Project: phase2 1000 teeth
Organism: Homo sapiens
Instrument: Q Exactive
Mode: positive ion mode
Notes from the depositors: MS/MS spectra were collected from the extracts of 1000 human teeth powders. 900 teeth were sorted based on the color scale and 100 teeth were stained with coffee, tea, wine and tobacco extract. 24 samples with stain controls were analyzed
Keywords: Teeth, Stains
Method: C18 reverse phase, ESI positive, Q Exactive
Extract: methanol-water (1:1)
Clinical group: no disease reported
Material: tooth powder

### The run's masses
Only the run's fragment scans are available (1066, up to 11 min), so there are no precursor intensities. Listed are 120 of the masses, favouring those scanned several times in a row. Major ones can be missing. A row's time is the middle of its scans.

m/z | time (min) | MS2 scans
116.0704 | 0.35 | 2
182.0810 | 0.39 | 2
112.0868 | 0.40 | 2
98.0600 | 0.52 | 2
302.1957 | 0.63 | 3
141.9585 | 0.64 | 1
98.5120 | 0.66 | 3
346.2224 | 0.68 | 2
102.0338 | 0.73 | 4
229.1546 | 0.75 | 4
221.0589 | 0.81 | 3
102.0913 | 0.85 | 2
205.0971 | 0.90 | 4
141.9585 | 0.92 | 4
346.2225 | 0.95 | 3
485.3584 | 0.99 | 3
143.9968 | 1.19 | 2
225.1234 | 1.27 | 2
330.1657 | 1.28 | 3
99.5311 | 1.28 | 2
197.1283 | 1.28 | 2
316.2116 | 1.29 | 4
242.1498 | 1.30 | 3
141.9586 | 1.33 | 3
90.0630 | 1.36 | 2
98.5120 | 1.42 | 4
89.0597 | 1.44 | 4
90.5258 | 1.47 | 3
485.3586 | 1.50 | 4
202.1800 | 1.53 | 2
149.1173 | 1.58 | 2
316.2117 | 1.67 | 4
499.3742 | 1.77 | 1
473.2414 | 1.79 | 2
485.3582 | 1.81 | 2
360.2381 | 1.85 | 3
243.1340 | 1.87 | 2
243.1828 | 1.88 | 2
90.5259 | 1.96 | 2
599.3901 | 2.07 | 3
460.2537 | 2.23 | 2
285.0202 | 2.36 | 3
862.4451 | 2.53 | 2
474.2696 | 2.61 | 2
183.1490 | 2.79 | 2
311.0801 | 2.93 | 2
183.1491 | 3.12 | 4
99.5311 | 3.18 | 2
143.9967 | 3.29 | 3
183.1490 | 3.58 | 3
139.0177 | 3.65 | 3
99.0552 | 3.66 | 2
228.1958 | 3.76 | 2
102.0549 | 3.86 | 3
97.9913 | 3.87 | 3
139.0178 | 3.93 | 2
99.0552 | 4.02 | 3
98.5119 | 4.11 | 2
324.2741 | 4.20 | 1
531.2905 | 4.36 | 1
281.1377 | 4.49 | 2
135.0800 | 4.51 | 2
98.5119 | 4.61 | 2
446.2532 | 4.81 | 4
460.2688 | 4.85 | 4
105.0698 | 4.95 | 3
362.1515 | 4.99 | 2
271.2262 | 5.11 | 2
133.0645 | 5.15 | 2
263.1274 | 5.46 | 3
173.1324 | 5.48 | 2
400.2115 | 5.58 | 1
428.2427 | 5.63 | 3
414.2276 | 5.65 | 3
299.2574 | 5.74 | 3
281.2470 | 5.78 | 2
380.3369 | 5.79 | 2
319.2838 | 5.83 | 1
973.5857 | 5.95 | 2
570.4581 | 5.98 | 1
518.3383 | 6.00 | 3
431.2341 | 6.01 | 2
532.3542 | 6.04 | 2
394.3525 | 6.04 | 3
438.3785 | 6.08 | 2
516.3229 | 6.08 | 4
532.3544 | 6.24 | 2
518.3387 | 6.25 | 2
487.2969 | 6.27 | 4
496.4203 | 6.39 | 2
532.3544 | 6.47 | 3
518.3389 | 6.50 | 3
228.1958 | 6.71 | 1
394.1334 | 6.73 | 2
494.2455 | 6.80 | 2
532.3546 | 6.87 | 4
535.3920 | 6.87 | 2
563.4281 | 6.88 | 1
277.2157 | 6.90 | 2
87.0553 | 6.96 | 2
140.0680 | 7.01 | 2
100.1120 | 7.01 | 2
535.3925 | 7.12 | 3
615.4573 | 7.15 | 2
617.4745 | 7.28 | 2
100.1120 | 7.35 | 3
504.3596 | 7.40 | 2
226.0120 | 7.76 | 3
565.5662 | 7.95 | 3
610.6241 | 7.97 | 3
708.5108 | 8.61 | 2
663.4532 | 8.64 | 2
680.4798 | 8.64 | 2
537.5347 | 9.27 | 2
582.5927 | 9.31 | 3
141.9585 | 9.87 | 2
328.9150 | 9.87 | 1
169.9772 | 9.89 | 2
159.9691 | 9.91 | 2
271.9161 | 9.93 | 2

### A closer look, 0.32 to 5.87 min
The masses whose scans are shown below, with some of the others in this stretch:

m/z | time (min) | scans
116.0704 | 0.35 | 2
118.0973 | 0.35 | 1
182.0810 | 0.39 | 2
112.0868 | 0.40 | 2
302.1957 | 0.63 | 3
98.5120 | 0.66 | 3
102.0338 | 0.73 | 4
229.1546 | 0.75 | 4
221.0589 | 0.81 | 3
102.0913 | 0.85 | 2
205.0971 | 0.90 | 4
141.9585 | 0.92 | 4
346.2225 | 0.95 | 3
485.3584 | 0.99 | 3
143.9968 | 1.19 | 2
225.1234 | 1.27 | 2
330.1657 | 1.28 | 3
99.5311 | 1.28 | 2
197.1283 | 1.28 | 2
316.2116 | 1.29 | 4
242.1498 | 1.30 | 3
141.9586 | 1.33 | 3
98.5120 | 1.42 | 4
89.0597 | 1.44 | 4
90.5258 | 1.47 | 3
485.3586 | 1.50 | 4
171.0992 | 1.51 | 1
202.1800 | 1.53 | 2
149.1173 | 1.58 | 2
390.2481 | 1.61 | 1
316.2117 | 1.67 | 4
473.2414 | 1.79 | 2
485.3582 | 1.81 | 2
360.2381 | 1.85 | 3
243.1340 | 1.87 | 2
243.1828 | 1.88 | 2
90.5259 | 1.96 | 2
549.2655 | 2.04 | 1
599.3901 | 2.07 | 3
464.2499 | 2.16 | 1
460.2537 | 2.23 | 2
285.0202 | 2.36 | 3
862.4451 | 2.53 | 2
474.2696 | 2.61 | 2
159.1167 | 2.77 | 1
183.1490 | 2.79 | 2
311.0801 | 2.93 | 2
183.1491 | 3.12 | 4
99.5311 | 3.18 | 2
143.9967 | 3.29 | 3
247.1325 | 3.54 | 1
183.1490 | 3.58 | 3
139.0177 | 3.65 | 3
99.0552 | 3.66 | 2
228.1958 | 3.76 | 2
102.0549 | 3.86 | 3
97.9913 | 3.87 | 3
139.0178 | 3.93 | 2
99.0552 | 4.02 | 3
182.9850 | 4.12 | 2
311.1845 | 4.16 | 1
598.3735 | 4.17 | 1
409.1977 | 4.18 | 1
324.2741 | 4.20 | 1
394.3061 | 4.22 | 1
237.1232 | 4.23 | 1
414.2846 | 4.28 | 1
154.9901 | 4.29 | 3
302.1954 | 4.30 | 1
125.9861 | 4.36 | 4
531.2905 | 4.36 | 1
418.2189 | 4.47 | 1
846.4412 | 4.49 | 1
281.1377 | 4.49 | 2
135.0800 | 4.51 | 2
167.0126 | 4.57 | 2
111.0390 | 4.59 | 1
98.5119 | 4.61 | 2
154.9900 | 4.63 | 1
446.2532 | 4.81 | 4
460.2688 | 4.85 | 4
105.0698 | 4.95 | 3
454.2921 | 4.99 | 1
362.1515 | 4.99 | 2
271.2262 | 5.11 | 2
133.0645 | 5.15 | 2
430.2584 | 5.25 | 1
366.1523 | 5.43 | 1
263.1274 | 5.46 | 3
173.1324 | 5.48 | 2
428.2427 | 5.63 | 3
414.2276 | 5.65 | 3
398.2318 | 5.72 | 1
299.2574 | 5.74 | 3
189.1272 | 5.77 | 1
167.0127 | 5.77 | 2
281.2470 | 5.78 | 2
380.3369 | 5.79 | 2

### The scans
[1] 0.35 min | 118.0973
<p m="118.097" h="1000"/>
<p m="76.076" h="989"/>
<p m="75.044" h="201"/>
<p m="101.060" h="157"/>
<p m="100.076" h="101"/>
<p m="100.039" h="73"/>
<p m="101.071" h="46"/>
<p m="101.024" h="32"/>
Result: Likely formula C4H11N3O ([M+H]+, ion C4H12N3O+).
Structure candidates for C4H11N3O [M+H]+, most likely first:
2-(3-hydroxypropyl)guanidine, N=C(N)NCCCO 0.19
1-(2-hydroxyethyl)-1-methylguanidine, CN(CCO)C(=N)N 0.15
something else 0.66
Peak formulas, by exact mass:
m/z 76.076 C3H10NO+ (loss of CH2N2)
m/z 101.071 C4H9N2O+ (loss of NH3)
m/z 118.097 precursor

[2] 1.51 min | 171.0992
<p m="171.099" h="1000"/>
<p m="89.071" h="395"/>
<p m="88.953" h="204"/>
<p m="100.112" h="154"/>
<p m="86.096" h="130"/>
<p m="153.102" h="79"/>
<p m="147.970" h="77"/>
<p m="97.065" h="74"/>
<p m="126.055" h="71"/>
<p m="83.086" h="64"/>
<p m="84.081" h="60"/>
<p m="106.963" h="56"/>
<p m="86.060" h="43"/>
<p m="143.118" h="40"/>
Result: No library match. Formula: undetermined. Fragments with one fitting formula: 126.055 C6H8NO2+, 97.065 C6H9O+.

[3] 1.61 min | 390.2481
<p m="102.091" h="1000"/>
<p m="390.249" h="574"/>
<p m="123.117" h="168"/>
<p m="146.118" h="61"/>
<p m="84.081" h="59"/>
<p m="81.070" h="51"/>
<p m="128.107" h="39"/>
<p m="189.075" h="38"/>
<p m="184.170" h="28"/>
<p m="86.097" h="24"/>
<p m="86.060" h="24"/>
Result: Tentative composition C19H36NO7+.
Peak formulas, by exact mass:
m/z 81.070 C6H9+
m/z 84.081 C5H10N+
m/z 102.091 C5H12NO+
m/z 123.117 C9H15+
m/z 146.118 C7H16NO2+
m/z 390.249 precursor

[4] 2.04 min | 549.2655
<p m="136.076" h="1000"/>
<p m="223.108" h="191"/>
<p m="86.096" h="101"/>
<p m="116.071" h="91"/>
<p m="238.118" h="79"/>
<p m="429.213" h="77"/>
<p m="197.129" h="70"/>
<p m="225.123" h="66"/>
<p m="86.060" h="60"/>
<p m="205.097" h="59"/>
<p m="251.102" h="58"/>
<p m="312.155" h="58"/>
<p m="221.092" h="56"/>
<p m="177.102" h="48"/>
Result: Likely formula C25H36N6O8 ([M+H]+, ion C25H37N6O8+). Class: Polypeptides.
Peak formulas, by exact mass:
m/z 86.060 C4H8NO+
m/z 86.096 C5H12N+
m/z 116.071 C5H10NO2+
m/z 136.076 C8H10NO+
m/z 177.102 C10H13N2O+
m/z 197.129 C10H17N2O2+
m/z 205.097 C11H13N2O2+
m/z 221.092 C11H13N2O3+
m/z 223.108 C11H15N2O3+
m/z 225.123 C11H17N2O3+
m/z 238.118 C11H16N3O3+
m/z 251.102 C12H15N2O4+
m/z 312.155 C14H22N3O5+
m/z 429.213 C22H29N4O5+ (loss of C3H8N2O3)

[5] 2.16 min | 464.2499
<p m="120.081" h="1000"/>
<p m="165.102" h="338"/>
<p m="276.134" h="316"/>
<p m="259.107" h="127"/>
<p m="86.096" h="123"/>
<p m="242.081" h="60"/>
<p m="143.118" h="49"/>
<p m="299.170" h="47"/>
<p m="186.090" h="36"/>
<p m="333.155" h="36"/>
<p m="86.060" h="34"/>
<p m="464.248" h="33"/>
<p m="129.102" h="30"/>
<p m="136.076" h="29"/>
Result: Likely formula C22H33N5O6 ([M+H]+, ion C22H34N5O6+). Class: Polypeptides.
Peak formulas, by exact mass:
m/z 86.096 C5H12N+
m/z 120.081 C8H10N+
m/z 143.118 C7H15N2O+
m/z 165.102 C9H13N2O+
m/z 242.081 C14H12NO3+
m/z 259.107 C14H15N2O3+
m/z 276.134 C14H18N3O3+ (loss of C8H16N2O3)
m/z 299.170 C13H23N4O4+ (loss of C9H11NO2)
m/z 464.248 precursor

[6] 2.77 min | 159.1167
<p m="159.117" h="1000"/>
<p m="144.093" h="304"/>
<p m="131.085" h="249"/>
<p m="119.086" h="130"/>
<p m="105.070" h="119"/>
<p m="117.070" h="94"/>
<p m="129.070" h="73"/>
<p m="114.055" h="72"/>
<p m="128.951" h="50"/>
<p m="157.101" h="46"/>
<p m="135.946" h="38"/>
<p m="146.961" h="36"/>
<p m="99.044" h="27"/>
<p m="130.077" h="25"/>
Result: Composition C12H15+; not identified further.
Peak formulas, by exact mass:
m/z 105.070 C8H9+ (loss of C4H6)
m/z 117.070 C9H9+ (loss of C3H6)
m/z 119.086 C9H11+ (loss of C3H4)
m/z 129.070 C10H9+ (loss of C2H6)
m/z 131.085 C10H11+ (loss of C2H4)
m/z 144.093 C11H12+•
m/z 159.117 precursor

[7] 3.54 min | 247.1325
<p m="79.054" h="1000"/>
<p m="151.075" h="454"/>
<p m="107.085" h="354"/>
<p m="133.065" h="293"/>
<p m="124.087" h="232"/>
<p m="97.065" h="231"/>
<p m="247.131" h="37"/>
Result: Composition C15H19O3+; not identified further. Class: Benzene and substituted derivatives.
Peak formulas, by exact mass:
m/z 79.054 C6H7+ (loss of C9H12O3)
m/z 97.065 C6H9O+ (loss of C9H10O2)
m/z 107.085 C8H11+ (loss of C7H8O3)
m/z 133.065 C9H9O+ (loss of C6H10O2)
m/z 151.075 C9H11O2+ (loss of C6H8O)
m/z 247.131 precursor

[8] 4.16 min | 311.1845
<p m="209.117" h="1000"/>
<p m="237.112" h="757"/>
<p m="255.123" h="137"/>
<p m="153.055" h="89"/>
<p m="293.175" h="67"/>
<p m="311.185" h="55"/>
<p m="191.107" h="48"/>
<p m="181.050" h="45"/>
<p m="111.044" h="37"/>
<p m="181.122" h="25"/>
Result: Likely formula C17H26O5 ([M+H]+, ion C17H27O5+).
Peak formulas, by exact mass:
m/z 153.055 C8H9O3+ (loss of C9H18O2)
m/z 181.050 C9H9O4+ (loss of C8H18O)
m/z 191.107 C12H15O2+ (loss of C5H12O3)
m/z 209.117 C12H17O3+ (loss of C5H10O2)
m/z 237.112 C13H17O4+ (loss of C4H10O)
m/z 255.123 C13H19O5+ (loss of C4H8)
m/z 293.175 C17H25O4+ (loss of H2O)
m/z 311.185 precursor

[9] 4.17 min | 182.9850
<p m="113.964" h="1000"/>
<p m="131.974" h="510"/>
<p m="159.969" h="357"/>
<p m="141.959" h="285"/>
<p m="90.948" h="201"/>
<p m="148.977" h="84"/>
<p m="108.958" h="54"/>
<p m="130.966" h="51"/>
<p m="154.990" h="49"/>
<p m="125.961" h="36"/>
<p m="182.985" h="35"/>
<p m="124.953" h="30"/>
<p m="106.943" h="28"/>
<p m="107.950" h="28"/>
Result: Likely inorganic or metal-containing ion.

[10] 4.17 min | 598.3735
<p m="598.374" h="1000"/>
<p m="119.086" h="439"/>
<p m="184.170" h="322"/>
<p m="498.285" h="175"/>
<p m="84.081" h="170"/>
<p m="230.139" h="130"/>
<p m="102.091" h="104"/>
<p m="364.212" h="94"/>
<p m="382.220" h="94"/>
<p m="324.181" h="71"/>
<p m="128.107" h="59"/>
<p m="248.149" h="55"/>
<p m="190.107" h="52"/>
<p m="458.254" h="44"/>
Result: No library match. Formula candidates: C35H52NO7+, score 0.83. Under C35H52NO7+: assigned ions: 498.285 C29H40NO6+, 458.254 C26H36NO6+, 364.212 C20H30NO5+, 324.181 C17H26NO5+, 248.149 C11H22NO5+, 230.139 C11H20NO4+, 190.107 C8H16NO4+, 184.170 C11H22NO+, 119.086 C9H11+.

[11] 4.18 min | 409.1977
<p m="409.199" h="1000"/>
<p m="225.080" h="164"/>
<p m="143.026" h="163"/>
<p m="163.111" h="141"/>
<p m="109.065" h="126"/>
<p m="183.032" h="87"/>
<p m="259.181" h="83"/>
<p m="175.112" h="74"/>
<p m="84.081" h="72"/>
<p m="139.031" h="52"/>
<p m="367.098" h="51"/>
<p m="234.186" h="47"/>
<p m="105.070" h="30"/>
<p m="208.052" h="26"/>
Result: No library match. Formula: undetermined. Fragments with one fitting formula: 163.111 C11H15O+, 109.065 C7H9O+, 105.070 C8H9+, 84.081 C5H10N+.

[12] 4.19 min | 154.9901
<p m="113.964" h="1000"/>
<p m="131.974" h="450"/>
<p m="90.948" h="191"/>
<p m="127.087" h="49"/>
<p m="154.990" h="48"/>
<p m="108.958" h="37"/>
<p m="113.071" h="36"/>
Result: Likely inorganic or metal-containing ion.

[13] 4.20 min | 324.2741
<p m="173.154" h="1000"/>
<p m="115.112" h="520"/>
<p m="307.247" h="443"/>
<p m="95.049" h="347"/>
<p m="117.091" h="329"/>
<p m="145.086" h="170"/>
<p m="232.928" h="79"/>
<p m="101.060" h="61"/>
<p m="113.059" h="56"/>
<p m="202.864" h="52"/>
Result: Likely formula C16H34O5 ([M+NH4]+, ion C16H38NO5+).
Structure candidates for C16H34O5 [M+NH4]+, most likely first:
CCCCOCC(C)OCC(C)OCC(C)OCC(C)O 0.45
3-[3-[3-(3-butoxypropoxy)propoxy]propoxy]propan-1-ol, CCCCOCCCOCCCOCCCOCCCO 0.16
2-[2-[2-(2-butoxypropoxy)propoxy]propoxy]propan-1-ol, CCCCOC(C)COC(C)COC(C)COC(C)CO 0.04
something else 0.35
Peak formulas, by exact mass:
m/z 95.049 C6H7O+
m/z 101.060 C5H9O2+
m/z 113.059 C6H9O2+
m/z 115.112 C7H15O+
m/z 117.091 C6H13O2+
m/z 145.086 C7H13O3+
m/z 173.154 C10H21O2+
m/z 307.247 C16H35O5+ (loss of NH3)

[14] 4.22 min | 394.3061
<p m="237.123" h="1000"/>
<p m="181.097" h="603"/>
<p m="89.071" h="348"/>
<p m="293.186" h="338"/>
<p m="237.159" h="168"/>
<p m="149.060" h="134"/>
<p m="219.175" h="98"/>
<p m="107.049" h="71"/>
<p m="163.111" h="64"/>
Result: Tentative composition C22H40N3O3+.
Peak formulas, by exact mass:
m/z 89.071 C3H9N2O+
m/z 107.049 C7H7O+
m/z 149.060 C9H9O2+
m/z 163.111 C11H15O+
m/z 181.097 C9H13N2O2+
m/z 219.175 C15H23O+ (loss of C7H17N3O2)
m/z 237.123 C12H17N2O3+ (loss of C10H23N)
m/z 237.159 C13H21N2O2+ (loss of C9H19NO)
m/z 293.186 C16H25N2O3+ (loss of C6H15N)

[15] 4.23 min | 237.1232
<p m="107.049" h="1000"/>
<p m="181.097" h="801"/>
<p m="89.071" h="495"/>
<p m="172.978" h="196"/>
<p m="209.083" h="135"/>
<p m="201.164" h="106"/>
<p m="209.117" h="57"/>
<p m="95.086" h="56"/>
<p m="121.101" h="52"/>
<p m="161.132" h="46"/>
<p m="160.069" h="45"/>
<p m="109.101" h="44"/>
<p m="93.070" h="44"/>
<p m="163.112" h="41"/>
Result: Likely formula C12H16N2O3 ([M+H]+, ion C12H17N2O3+).
Structure candidates for C12H16N2O3 [M+H]+, most likely first:
CCC(=O)NNC(=O)CCc1ccc(O)cc1 (in silico) 0.11
something else 0.89
Peak formulas, by exact mass:
m/z 89.071 C3H9N2O+ (loss of C9H8O2)
m/z 93.070 C7H9+ (loss of C5H8N2O3)
m/z 95.086 C7H11+ (loss of C5H6N2O3)
m/z 107.049 C7H7O+ (loss of C5H10N2O2)
m/z 109.101 C8H13+ (loss of C4H4N2O3)
m/z 121.101 C9H13+ (loss of C3H4N2O3)
m/z 163.112 C11H15O+ (loss of CH2N2O2)
m/z 181.097 C9H13N2O2+ (loss of C3H4O)

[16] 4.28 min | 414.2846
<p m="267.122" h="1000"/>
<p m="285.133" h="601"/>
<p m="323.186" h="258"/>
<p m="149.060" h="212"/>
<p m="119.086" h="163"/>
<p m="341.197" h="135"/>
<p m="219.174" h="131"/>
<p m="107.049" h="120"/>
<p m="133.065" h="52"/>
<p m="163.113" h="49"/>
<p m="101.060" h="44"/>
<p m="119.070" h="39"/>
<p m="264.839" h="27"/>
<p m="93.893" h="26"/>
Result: Composition C22H40NO6+; not identified further.

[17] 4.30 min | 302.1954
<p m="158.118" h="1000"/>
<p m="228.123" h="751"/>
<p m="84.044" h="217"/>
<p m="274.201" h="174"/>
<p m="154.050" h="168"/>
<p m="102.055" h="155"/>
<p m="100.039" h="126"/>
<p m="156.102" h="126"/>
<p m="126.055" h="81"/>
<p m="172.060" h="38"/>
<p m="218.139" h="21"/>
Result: Likely formula C15H27NO5 ([M+H]+, ion C15H28NO5+).
Peak formulas, by exact mass:
m/z 84.044 C4H6NO+
m/z 100.039 C4H6NO2+
m/z 102.055 C4H8NO2+
m/z 126.055 C6H8NO2+ (loss of C9H20O3)
m/z 154.050 C7H8NO3+
m/z 156.102 C8H14NO2+ (loss of C7H14O3)
m/z 158.118 C8H16NO2+ (loss of C7H12O3)
m/z 228.123 C11H18NO4+ (loss of C4H10O)
m/z 274.201 C14H28NO4+ (loss of CO)

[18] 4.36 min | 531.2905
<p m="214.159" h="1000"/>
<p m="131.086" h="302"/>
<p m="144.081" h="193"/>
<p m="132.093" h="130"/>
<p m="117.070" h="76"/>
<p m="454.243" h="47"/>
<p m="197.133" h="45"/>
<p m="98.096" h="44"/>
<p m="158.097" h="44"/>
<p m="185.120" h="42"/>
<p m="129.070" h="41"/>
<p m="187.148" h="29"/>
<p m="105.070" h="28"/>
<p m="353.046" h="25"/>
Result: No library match. Formula candidates: C25H43N2O10+, score 0.54. Under C25H43N2O10+: fragments: 454.243 C23H36NO8+, 214.159 C15H20N+, 197.133 C15H17+, 158.097 C11H12N+, 144.081 C10H10N+, 131.086 C10H11+, 129.070 C10H9+, 117.070 C9H9+, 98.096 C6H12N+.

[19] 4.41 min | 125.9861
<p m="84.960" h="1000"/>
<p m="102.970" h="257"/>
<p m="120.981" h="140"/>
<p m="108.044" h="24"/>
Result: Likely calcium adduct ion: CaC3H4NO2+.

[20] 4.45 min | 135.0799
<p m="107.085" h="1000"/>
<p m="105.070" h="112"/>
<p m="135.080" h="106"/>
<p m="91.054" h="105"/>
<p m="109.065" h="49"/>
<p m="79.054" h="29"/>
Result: Likely formula C9H10O ([M+H]+, ion C9H11O+).
Structure candidates for C9H10O [M+H]+, most likely first:
3,4-Dimethylbenzaldehyde, Cc1ccc(C=O)cc1C 0.15
2,4-Dimethylbenzaldehyde, Cc1ccc(C=O)c(C)c1 0.07
3,5-Dimethylbenzaldehyde, Cc1cc(C)cc(C=O)c1 0.04
something else 0.74
Peak formulas, by exact mass:
m/z 91.054 C7H7+ (loss of C2H4O)
m/z 105.070 C8H9+ (loss of CH2O)
m/z 107.085 C8H11+ (loss of CO)
m/z 109.065 C7H9O+ (loss of C2H2)
m/z 135.080 precursor

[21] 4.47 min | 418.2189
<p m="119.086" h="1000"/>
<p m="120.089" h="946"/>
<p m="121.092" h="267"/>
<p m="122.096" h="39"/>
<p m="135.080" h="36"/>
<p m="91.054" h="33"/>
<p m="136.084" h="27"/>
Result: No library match. Formula candidates: C19H36N3O3S2+, score 0.12. Fragments with one fitting formula: 119.086 C9H11+.

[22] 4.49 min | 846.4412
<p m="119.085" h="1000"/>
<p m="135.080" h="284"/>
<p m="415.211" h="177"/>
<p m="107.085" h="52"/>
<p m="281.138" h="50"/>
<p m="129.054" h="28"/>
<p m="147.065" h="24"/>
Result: [2M+NH4]+ of C24H30O6; a weak lead is Dimethyldibenzylidene sorbitol, Cc1ccc(C2OC3COC(c4ccc(C)c(C)c4)OC3C(C(O)CO)O2)cc1C or something close to it. Another ion of the same compound would help confirm this.
Peak formulas, by exact mass:
m/z 107.085 C8H11+
m/z 119.085 C9H11+
m/z 135.080 C9H11O+
m/z 281.138 C15H21O5+
m/z 415.211 C24H31O6+

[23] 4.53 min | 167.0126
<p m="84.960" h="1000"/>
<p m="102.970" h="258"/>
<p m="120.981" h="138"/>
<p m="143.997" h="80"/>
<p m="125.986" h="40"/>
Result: Likely inorganic or metal-containing ion.

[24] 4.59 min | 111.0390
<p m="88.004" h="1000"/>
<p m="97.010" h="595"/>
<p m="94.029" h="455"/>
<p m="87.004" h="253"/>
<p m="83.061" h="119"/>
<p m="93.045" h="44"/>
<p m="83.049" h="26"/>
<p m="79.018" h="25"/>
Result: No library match. Formula: undetermined.

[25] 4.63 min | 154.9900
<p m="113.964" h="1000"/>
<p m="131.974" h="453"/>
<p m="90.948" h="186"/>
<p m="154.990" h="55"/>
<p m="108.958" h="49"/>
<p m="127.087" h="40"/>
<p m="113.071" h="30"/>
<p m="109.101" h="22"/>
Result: Likely inorganic or metal-containing ion.

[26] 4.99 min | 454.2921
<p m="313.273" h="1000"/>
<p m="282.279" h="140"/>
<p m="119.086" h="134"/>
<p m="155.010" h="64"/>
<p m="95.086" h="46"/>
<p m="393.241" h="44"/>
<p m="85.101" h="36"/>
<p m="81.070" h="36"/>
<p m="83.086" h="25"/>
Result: Fragments are those of a lysophosphatidylethanolamine. Mass fits LPE 16:0, C21H44NO7P, as [M+H]+.
Peak formulas, by exact mass:
m/z 95.086 C7H11+
m/z 119.086 C9H11+
m/z 155.010 C3H8O5P+
m/z 282.279 C18H36NO+ (loss of C3H9O6P)
m/z 313.273 C19H37O3+ (loss of C2H8NO4P)
m/z 393.241 C19H38O6P+ (loss of C2H7NO)

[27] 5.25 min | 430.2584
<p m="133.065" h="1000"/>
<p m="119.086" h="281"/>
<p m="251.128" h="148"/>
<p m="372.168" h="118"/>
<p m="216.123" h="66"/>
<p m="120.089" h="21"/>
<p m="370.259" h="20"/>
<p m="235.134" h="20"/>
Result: Tentative composition C25H36NO5+.
Peak formulas, by exact mass:
m/z 119.086 C9H11+
m/z 133.065 C9H9O+
m/z 216.123 C10H18NO4+
m/z 251.128 C14H19O4+ (loss of C11H17NO)

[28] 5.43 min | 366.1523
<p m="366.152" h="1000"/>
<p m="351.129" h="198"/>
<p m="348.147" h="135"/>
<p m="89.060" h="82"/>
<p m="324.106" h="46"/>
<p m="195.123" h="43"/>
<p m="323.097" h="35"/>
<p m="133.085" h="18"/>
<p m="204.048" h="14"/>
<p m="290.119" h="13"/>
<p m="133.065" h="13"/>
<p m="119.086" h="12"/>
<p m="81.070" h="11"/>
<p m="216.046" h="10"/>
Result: Composition C22H24NO2S+; not identified further. Another ion of the same compound would help confirm this.
Peak formulas, by exact mass:
m/z 81.070 C6H9+
m/z 119.086 C9H11+
m/z 133.065 C9H9O+
m/z 204.048 C11H10NOS+ (loss of C11H14O)
m/z 323.097 C19H17NO2S+•
m/z 324.106 C19H18NO2S+ (loss of C3H6)
m/z 351.129 C21H21NO2S+•
m/z 366.152 precursor

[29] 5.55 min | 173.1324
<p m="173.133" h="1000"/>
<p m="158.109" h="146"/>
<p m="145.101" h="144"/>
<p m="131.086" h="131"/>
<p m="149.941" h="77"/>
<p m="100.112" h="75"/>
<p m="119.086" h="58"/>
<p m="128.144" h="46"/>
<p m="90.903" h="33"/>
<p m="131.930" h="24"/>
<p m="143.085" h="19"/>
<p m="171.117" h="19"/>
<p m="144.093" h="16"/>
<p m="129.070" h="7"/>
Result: Composition C13H17+; not identified further.
Peak formulas, by exact mass:
m/z 119.086 C9H11+ (loss of C4H6)
m/z 129.070 C10H9+ (loss of C3H8)
m/z 131.086 C10H11+ (loss of C3H6)
m/z 143.085 C11H11+ (loss of C2H6)
m/z 144.093 C11H12+•
m/z 145.101 C11H13+ (loss of C2H4)
m/z 158.109 C12H14+•
m/z 173.133 precursor

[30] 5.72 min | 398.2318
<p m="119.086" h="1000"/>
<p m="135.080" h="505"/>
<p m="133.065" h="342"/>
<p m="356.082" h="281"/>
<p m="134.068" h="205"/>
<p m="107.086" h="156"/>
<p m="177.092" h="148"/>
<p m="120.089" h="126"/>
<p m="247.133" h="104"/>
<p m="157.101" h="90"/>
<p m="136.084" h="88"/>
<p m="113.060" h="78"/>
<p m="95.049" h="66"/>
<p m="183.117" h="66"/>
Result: Likely formula C24H28O4 ([M+NH4]+, ion C24H32NO4+).
Peak formulas, by exact mass:
m/z 95.049 C6H7O+
m/z 107.086 C8H11+
m/z 113.060 C6H9O2+
m/z 119.086 C9H11+
m/z 133.065 C9H9O+
m/z 135.080 C9H11O+
m/z 157.101 C12H13+
m/z 177.092 C11H13O2+
m/z 183.117 C14H15+
m/z 247.133 C15H19O3+ (loss of C9H13NO)

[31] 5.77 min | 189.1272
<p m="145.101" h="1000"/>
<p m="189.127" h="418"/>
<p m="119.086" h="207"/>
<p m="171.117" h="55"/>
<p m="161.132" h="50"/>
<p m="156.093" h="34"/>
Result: Composition C13H17O+; not identified further.
Peak formulas, by exact mass:
m/z 119.086 C9H11+ (loss of C4H6O)
m/z 145.101 C11H13+ (loss of C2H4O)
m/z 161.132 C12H17+ (loss of CO)
m/z 171.117 C13H15+ (loss of H2O)
m/z 189.127 precursor

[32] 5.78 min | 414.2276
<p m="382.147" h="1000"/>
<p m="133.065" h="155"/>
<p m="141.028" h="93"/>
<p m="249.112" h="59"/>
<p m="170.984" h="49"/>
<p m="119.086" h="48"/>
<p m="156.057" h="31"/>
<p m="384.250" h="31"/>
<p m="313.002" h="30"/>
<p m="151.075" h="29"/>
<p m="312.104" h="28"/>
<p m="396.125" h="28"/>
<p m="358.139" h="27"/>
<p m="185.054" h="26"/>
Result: Composition C24H32NO5+; not identified further. This scan alone may not settle the call. Some main peaks are unassigned, so the spectrum may be mixed.

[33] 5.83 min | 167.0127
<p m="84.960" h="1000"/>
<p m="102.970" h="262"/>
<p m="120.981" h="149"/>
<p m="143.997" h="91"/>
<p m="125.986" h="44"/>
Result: Likely inorganic or metal-containing ion.

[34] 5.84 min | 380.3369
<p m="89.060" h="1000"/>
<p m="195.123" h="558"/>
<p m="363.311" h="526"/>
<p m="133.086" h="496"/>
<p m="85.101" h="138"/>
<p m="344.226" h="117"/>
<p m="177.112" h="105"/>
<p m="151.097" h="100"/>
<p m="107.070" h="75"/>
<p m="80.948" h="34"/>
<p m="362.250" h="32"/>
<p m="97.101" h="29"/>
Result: Likely 3,6,9,12-Tetraoxatetracosan-1-ol, CCCCCCCCCCCCOCCOCCOCCOCCO or a close isomer (C20H42O5, [M+NH4]+).
Peak formulas, by exact mass:
m/z 85.101 C6H13+
m/z 107.070 C4H11O3+
m/z 151.097 C6H15O4+
m/z 195.123 C8H19O5+ (loss of C12H27N)
m/z 363.311 C20H43O5+ (loss of NH3)

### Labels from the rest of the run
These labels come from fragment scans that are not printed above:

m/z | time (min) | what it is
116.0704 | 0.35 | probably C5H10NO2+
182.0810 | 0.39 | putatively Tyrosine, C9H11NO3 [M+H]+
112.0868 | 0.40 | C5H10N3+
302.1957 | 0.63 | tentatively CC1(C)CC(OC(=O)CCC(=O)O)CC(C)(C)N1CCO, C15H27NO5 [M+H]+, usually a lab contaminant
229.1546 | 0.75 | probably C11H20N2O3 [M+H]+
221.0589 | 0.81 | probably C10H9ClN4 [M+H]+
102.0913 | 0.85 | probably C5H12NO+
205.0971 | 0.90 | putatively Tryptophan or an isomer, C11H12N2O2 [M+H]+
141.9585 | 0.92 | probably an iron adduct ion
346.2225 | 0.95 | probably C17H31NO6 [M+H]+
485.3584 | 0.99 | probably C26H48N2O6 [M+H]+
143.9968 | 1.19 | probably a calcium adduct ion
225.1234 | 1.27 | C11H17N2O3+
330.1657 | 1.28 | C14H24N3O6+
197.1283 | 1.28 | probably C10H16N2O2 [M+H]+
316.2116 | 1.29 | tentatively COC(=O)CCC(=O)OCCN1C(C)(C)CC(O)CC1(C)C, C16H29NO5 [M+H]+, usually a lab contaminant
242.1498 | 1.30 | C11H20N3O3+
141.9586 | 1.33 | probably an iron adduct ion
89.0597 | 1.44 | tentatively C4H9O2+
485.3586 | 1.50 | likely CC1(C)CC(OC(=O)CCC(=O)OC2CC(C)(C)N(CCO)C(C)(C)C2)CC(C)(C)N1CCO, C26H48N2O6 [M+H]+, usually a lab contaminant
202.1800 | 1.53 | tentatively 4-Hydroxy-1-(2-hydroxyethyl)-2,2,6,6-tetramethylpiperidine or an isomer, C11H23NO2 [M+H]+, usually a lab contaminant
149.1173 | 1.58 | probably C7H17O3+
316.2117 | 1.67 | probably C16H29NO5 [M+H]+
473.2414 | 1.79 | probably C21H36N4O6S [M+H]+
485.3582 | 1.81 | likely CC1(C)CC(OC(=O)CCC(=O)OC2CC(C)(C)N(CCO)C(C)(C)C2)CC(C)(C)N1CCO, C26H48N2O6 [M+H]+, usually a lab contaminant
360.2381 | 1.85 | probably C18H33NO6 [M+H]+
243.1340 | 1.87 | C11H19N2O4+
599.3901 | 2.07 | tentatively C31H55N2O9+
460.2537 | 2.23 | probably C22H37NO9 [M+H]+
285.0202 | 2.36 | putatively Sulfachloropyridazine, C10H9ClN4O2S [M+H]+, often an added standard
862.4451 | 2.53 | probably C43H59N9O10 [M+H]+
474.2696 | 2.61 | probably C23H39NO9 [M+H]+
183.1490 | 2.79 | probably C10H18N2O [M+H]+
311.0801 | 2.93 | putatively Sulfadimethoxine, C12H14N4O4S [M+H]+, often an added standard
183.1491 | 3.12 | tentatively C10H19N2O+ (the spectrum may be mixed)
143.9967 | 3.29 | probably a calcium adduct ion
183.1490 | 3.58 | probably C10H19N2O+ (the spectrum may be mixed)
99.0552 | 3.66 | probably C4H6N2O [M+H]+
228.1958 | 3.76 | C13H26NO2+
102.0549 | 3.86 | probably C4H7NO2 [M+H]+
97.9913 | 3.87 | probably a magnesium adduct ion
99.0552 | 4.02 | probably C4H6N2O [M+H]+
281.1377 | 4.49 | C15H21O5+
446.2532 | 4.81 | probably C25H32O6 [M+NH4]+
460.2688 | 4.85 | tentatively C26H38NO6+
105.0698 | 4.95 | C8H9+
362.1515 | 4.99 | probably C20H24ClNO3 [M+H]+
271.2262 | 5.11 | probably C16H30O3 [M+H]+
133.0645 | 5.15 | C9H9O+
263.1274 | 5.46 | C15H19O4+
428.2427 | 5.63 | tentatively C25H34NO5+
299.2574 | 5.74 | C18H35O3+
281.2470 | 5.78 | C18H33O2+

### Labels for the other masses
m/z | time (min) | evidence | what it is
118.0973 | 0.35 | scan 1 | probably C4H11N3O [M+H]+
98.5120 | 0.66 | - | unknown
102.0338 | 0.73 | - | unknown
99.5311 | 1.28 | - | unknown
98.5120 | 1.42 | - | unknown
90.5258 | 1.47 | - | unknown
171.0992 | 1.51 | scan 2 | unknown
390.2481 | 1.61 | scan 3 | tentatively C19H36NO7+
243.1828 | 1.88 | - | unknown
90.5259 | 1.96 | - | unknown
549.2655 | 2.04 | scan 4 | probably C25H36N6O8 [M+H]+
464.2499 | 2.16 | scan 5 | probably C22H33N5O6 [M+H]+
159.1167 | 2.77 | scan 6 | C12H15+
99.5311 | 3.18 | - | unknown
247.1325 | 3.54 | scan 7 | C15H19O3+
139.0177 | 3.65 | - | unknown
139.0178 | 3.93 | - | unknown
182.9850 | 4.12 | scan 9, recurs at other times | probably an inorganic or metal-containing ion (perhaps background, or a peak's tail)
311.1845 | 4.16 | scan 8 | probably C17H26O5 [M+H]+
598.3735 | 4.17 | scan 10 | unknown
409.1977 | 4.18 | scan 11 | unknown
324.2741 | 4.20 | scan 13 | probably C16H34O5 [M+NH4]+
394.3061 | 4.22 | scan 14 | tentatively C22H40N3O3+
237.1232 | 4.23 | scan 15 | probably C12H16N2O3 [M+H]+
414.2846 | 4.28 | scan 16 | probably C22H40NO6+
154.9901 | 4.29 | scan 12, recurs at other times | probably an inorganic or metal-containing ion (perhaps background, or a peak's tail)
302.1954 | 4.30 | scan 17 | probably C15H27NO5 [M+H]+
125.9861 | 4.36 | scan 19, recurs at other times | probably a calcium adduct ion (perhaps background, or a peak's tail)
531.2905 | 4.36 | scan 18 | unknown
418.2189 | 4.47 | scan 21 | unknown
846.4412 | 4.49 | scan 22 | tentatively Dimethyldibenzylidene sorbitol or an isomer, C24H30O6 [2M+NH4]+
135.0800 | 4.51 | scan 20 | probably C9H10O [M+H]+
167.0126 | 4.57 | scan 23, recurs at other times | probably an inorganic or metal-containing ion (perhaps background, or a peak's tail)
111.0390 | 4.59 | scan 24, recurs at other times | unknown (perhaps background, or a peak's tail)
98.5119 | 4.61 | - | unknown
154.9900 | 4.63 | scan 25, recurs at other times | probably an inorganic or metal-containing ion (perhaps background, or a peak's tail)
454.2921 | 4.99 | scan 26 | LPE 16:0, C21H44NO7P [M+H]+
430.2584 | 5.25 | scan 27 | tentatively C25H36NO5+
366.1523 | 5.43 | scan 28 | probably C22H24NO2S+
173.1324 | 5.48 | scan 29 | C13H17+
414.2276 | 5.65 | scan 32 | probably C24H32NO5+ (the spectrum may be mixed)
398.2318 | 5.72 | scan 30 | probably C24H28O4 [M+NH4]+
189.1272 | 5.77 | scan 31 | C13H17O+
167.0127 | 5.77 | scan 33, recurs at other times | probably an inorganic or metal-containing ion (perhaps background, or a peak's tail)
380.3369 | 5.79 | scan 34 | likely 3,6,9,12-Tetraoxatetracosan-1-ol or an isomer, C20H42O5 [M+NH4]+, usually a lab contaminant